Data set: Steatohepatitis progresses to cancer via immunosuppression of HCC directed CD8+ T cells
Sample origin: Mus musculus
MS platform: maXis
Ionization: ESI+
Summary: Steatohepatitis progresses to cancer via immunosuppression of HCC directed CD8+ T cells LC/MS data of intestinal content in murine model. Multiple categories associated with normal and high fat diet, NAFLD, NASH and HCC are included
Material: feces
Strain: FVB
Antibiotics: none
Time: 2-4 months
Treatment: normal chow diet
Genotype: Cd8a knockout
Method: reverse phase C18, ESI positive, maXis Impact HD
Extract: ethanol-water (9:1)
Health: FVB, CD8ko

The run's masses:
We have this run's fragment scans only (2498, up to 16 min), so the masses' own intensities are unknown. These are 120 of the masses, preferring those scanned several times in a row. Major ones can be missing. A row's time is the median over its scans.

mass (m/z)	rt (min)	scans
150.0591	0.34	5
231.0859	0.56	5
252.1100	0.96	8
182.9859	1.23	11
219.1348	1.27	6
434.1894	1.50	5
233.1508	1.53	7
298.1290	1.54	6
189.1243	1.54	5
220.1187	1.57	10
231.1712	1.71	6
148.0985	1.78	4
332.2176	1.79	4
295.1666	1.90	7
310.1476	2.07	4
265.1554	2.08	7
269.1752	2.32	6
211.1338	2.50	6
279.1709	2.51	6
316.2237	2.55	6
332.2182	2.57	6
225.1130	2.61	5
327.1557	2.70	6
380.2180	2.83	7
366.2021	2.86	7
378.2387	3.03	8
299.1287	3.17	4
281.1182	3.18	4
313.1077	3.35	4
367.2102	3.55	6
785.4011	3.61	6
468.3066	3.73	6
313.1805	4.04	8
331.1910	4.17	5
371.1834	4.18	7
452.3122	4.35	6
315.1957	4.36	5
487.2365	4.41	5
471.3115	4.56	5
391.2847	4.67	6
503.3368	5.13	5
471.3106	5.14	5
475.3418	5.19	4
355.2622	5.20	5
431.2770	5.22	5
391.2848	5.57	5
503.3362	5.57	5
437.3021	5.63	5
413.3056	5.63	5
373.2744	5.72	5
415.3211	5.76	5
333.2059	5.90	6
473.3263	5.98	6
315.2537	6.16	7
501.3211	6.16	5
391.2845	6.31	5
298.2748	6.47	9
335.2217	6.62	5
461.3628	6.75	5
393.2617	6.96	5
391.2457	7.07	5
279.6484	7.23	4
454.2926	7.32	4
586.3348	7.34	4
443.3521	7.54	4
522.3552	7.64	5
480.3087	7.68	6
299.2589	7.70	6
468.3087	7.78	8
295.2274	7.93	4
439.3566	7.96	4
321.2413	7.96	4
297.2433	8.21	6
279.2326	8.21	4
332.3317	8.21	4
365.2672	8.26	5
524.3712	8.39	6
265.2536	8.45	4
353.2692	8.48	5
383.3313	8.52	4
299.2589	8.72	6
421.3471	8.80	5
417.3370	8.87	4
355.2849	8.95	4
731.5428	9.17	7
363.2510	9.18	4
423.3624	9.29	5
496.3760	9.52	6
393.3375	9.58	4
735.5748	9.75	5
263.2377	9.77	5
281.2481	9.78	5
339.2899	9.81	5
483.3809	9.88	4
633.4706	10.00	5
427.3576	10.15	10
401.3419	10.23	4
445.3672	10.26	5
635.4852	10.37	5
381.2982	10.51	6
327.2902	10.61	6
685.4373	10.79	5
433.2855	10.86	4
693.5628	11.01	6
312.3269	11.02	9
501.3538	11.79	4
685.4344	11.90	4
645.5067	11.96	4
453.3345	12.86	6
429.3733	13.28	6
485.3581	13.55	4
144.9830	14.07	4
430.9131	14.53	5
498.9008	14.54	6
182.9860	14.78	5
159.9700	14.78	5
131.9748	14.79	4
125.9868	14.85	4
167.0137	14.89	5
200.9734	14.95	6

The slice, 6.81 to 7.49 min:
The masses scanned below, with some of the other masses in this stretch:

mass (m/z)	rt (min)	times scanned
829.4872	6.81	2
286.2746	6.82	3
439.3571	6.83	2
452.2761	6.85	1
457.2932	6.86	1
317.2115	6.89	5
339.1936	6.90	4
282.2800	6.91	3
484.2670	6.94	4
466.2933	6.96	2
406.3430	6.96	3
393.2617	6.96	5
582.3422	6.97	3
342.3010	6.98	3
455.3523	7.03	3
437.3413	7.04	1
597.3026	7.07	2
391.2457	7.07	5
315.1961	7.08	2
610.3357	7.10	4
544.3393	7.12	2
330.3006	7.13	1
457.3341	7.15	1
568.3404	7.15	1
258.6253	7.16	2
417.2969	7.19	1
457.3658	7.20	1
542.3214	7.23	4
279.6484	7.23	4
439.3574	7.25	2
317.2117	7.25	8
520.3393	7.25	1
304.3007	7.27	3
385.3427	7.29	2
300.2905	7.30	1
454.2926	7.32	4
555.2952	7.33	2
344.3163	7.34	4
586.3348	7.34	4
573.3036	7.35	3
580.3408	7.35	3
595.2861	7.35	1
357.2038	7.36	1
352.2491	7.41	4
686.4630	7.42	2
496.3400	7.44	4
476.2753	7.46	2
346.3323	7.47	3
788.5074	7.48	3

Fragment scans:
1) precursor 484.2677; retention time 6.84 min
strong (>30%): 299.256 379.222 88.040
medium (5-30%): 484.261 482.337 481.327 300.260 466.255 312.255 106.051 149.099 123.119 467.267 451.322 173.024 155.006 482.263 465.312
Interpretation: Ion formula probably C21H43NO9P+.

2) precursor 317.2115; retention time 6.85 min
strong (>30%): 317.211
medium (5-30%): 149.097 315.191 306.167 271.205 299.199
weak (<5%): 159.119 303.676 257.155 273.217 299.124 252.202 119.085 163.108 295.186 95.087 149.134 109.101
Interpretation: Composition C20H29O3+; not identified further.

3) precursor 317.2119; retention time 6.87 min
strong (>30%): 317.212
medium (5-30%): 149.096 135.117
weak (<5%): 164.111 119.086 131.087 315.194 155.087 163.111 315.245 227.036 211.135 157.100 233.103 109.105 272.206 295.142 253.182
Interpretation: C20H29O3+; most likely C20H28O3 as [M+H]+. No structure assigned.

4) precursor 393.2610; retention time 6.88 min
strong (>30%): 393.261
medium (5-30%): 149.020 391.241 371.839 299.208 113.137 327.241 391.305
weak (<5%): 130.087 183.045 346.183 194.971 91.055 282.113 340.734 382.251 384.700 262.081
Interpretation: Ion formula probably C21H38NaO5+. A better scan would help confirm this.

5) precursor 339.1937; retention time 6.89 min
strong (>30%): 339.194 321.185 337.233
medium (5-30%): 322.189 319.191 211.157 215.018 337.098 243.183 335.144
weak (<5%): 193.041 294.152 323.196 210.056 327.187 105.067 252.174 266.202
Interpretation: Tentatively CC(C)(O)c1ccc2c(c1)CCC1C(C)(C(=O)O)CCCC21C (C20H28O3, [M+Na]+).
Candidates for C20H28O3 [M+Na]+, with the chance of each:
- CC(C)(O)c1ccc2c(c1)CCC1C(C)(C(=O)O)CCCC21C: 0.57
- something else: 0.43
Annotated peaks:
- 339.194: precursor
- 321.185: C20H26NaO2+

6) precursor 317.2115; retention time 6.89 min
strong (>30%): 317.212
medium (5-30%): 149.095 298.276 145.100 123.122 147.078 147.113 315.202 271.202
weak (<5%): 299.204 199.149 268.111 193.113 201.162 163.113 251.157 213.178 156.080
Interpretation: C20H29O3+; most likely C20H28O3 as [M+H]+. No structure assigned.

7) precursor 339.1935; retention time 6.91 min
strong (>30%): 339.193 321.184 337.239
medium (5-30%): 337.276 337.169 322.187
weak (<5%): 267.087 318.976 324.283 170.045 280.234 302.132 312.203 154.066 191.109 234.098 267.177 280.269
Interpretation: C20H28NaO3+; most likely C20H28O3 as [M+Na]+. No structure assigned.
Candidates for C20H28O3 [M+Na]+, with the chance of each:
- CC(C)(O)c1ccc2c(c1)CCC1C(C)(C(=O)O)CCCC21C: 0.34
- CC(C)c1ccc2c(c1)C(O)CC1C(C)(C(=O)O)CCCC21C: 0.08
- something else: 0.58
Annotated peaks:
- 339.193: precursor
- 321.184: C20H26NaO2+
- 267.177: C19H23O+
- 191.109: C12H15O2+

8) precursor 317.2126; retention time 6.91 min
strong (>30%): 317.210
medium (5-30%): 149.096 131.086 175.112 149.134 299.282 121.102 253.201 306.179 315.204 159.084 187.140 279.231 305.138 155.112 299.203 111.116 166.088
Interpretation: Composition C20H29O3+; not identified further.

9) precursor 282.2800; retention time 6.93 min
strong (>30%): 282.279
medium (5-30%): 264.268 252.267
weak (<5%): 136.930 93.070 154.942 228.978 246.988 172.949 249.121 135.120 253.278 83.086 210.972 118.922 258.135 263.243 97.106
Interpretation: Composition C18H36NO+; not identified further.

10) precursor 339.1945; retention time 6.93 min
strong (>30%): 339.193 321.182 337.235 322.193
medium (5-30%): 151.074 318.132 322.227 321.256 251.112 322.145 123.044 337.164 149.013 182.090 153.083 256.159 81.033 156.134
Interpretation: Ion formula probably C20H28NaO3+. A better scan would help confirm this.

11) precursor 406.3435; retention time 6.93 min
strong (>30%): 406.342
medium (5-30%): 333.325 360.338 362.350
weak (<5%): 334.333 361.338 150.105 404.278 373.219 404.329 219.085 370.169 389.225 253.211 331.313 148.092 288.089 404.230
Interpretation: C24H44N3O2+; most likely C24H43N3O2 as [M+H]+. No structure assigned. A better scan would help confirm this.
Annotated peaks:
- 406.342: precursor
- 360.338: C23H42N3+
- 333.325: C22H41N2+
- 331.313: C22H39N2+

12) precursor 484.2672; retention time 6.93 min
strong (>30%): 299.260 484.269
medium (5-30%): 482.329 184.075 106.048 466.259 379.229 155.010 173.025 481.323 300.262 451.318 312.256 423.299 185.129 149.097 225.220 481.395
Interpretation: A weak lead: LPS 15:0, C21H42NO9P, [M+H]+.
Annotated peaks:
- 484.269: precursor
- 466.259: C21H41NO8P+
- 312.256: C18H34NO3+
- 299.260: C18H35O3+
- 225.220: C15H29O+
- 155.010: C3H8O5P+
- 149.097: C10H13O+

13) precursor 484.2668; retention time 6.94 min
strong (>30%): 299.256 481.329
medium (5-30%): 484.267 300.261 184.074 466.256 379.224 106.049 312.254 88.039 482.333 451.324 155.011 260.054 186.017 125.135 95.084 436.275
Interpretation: Ion formula probably C21H43NO9P+.

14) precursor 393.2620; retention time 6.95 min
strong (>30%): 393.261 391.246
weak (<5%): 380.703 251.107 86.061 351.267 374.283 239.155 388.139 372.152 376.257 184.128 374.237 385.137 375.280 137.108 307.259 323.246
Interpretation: Ion formula probably C21H38NaO5+. A better scan would help confirm this.

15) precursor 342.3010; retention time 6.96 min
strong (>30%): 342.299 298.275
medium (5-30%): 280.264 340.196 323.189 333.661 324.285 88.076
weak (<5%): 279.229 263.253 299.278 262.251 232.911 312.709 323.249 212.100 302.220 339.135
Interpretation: Ion formula probably C20H40NO3+.

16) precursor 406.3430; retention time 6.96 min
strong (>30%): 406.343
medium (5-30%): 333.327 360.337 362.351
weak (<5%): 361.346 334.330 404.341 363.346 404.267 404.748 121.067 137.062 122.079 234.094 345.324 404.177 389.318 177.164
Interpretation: Ion formula probably C24H44N3O2+.
Annotated peaks:
- 406.343: precursor
- 389.318: C24H41N2O2+
- 362.351: C23H44N3+
- 360.337: C23H42N3+
- 333.327: C22H41N2+
- 177.164: C13H21+

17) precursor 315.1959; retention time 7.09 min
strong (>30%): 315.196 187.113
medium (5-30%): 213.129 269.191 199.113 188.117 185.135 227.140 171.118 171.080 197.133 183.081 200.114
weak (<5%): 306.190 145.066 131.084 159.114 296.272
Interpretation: C20H26O3, [M+H]+: 1,4a-dimethyl-9-oxo-7-propan-2-yl-3,4,10,10a-tetrahydro-2H-phenanthrene-1-carboxylic acid or an isomer (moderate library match). CC(C)c1ccc2c(c1)C(=O)CC1C(C)(C(=O)O)CCCC21C. (Lipids and lipid-like molecules / Prenol lipids).
Annotated peaks:
- 315.196: precursor
- 269.191: C19H25O+
- 213.129: C15H17O+
- 199.113: C14H15O+
- 197.133: C15H17+
- 187.113: C13H15O+
- 171.118: C13H15+
- 171.080: C12H11O+
- 145.066: C10H9O+

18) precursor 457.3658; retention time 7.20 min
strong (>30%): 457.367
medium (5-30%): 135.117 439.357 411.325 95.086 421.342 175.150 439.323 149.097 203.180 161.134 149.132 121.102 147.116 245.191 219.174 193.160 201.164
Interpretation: Level 3: related to the [M+H]+ ion of Soyaspongenol C, CC1(C)C=CC2(C)CCC3(C)C(=CCC4C5(C)CCC(O)C(C)(CO)C5CCC43C)C2C1, with +O (+15.9949 Da). (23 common, 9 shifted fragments) Likely C30H48O3, observed as [M+H]+. The formula is firmer than the structure.
Annotated peaks:
- 457.367: precursor
- 439.357: C30H47O2+
- 245.191: C17H25O+
- 219.174: C15H23O+
- 203.180: C15H23+
- 201.164: C15H21+
- 193.160: C13H21O+
- 175.150: C13H19+
- 149.132: C11H17+
- 149.097: C10H13O+
- 147.116: C11H15+
- 135.117: C10H15+
- 121.102: C9H13+
- 95.086: C7H11+

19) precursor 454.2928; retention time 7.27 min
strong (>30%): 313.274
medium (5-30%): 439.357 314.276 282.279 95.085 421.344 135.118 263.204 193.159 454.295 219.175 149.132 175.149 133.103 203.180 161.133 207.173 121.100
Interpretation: Level 3: LPE 16:0 | C21H44NO7P | [M+H]+.
Annotated peaks:
- 454.295: precursor
- 313.274: C19H37O3+
- 282.279: C18H36NO+
- 219.175: C15H23O+
- 203.180: C15H23+
- 193.159: C13H21O+
- 175.149: C13H19+
- 161.133: C12H17+
- 149.132: C11H17+
- 135.118: C10H15+
- 133.103: C10H13+
- 121.100: C9H13+
- 95.085: C7H11+

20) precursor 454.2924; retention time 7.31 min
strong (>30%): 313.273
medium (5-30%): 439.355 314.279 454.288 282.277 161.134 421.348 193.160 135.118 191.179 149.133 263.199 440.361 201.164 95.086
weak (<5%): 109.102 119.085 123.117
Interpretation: Level 3: LPE 16:0 | C21H44NO7P | [M+H]+.
Annotated peaks:
- 313.273: C19H37O3+
- 201.164: C15H21+
- 193.160: C13H21O+
- 191.179: C14H23+
- 149.133: C11H17+
- 135.118: C10H15+
- 123.117: C9H15+
- 119.085: C9H11+
- 109.102: C8H13+
- 95.086: C7H11+

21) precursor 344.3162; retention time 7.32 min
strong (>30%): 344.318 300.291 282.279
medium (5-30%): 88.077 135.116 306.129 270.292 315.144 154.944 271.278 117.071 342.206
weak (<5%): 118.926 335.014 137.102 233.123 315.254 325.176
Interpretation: Composition C20H42NO3+; not identified further.
Annotated peaks:
- 344.318: precursor
- 300.291: C18H38NO2+
- 282.279: C18H36NO+
- 135.116: C10H15+
- 117.071: C9H9+
- 88.077: C4H10NO+

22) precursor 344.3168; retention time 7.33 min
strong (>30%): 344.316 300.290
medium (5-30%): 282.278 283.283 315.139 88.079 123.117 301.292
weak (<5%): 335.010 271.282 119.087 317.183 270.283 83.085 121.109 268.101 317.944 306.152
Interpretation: Composition C20H42NO3+; not identified further.
Annotated peaks:
- 344.316: precursor
- 300.290: C18H38NO2+
- 282.278: C18H36NO+
- 123.117: C9H15+
- 119.087: C9H11+
- 83.085: C6H11+

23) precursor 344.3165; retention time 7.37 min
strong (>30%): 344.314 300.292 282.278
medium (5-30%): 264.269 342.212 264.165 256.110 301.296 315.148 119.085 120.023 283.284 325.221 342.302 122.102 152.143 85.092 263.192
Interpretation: Composition C20H42NO3+; not identified further.
Annotated peaks:
- 344.314: precursor
- 300.292: C18H38NO2+
- 282.278: C18H36NO+
- 264.269: C18H34N+
- 152.143: C10H18N+
- 119.085: C9H11+

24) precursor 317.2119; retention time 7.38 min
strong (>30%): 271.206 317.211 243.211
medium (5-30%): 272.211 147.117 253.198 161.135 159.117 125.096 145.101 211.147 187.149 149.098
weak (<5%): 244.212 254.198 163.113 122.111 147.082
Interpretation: Composition C20H29O3+; not identified further.
Annotated peaks:
- 317.211: precursor
- 271.206: C19H27O+
- 243.211: C18H27+
- 187.149: C14H19+
- 163.113: C11H15O+
- 159.117: C12H15+
- 147.117: C11H15+
- 145.101: C11H13+
- 125.096: C8H13O+

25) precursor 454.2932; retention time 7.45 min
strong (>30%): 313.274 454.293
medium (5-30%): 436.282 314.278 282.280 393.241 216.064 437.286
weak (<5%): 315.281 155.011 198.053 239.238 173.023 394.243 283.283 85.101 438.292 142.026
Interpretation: Level 3: LPE 16:0 | C21H44NO7P | [M+H]+.
Annotated peaks:
- 454.293: precursor
- 436.282: C21H43NO6P+
- 393.241: C19H38O6P+
- 313.274: C19H37O3+
- 282.280: C18H36NO+
- 216.064: C5H15NO6P+

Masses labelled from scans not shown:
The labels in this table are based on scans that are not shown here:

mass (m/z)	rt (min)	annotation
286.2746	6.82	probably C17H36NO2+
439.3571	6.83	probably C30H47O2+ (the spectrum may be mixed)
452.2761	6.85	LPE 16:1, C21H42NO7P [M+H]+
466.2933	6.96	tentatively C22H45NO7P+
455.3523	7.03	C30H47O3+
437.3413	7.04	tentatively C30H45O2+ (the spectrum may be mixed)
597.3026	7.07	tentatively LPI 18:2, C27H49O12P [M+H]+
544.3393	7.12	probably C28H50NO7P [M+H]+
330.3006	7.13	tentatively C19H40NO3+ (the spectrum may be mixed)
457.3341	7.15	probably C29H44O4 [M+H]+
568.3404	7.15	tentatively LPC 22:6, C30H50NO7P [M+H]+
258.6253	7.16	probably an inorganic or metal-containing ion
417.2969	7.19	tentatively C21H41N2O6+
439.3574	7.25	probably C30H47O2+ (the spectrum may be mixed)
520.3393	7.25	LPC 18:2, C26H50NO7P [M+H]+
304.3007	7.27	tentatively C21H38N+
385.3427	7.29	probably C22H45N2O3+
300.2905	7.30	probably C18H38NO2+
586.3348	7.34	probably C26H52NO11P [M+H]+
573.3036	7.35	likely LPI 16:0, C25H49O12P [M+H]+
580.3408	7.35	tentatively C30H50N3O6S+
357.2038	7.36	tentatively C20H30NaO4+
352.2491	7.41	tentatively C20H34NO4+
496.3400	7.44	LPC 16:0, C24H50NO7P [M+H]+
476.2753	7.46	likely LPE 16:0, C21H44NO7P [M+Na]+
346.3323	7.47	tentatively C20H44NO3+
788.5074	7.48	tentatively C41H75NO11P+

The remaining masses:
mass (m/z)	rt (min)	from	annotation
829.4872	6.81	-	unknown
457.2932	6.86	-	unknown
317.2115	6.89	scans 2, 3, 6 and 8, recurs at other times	probably C20H28O3 [M+H]+ (perhaps background, or a peak's tail)
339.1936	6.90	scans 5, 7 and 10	tentatively CC(C)(O)c1ccc2c(c1)CCC1C(C)(C(=O)O)CCCC21C, C20H28O3 [M+Na]+
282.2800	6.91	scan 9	probably C18H36NO+
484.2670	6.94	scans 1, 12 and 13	tentatively LPS 15:0, C21H42NO9P [M+H]+
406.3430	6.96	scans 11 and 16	probably C24H43N3O2 [M+H]+
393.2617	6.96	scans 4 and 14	tentatively C21H38NaO5+
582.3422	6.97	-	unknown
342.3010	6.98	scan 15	tentatively C20H40NO3+
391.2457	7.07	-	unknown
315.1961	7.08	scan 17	tentatively 1,4a-dimethyl-9-oxo-7-propan-2-yl-3,4,10,10a-tetrahydro-2H-phenanthrene-1-carboxylic acid or an isomer, C20H26O3 [M+H]+
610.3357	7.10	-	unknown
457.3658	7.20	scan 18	probably C30H48O3 [M+H]+
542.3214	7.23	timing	probably [M+Na]+ of the molecule that gives 520.3393 (LPC 18:2)
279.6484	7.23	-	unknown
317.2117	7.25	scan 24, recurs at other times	C20H29O3+ (perhaps background, or a peak's tail)
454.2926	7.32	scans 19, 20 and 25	LPE 16:0, C21H44NO7P [M+H]+
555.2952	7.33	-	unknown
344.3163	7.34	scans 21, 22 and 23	C20H42NO3+
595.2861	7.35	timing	probably [M+Na]+ of the molecule that gives 573.3036 (likely LPI 16:0)
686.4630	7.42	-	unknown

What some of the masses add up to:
- At 7.25 min, 2 masses probably come from one molecule, LPC 18:2 (C26H50NO7P): 520.3393 [M+H]+ and 542.3214 [M+Na]+.
- At 7.35 min, 2 masses probably come from one molecule, likely LPI 16:0 (C25H49O12P): 573.3036 [M+H]+ and 595.2861 [M+Na]+.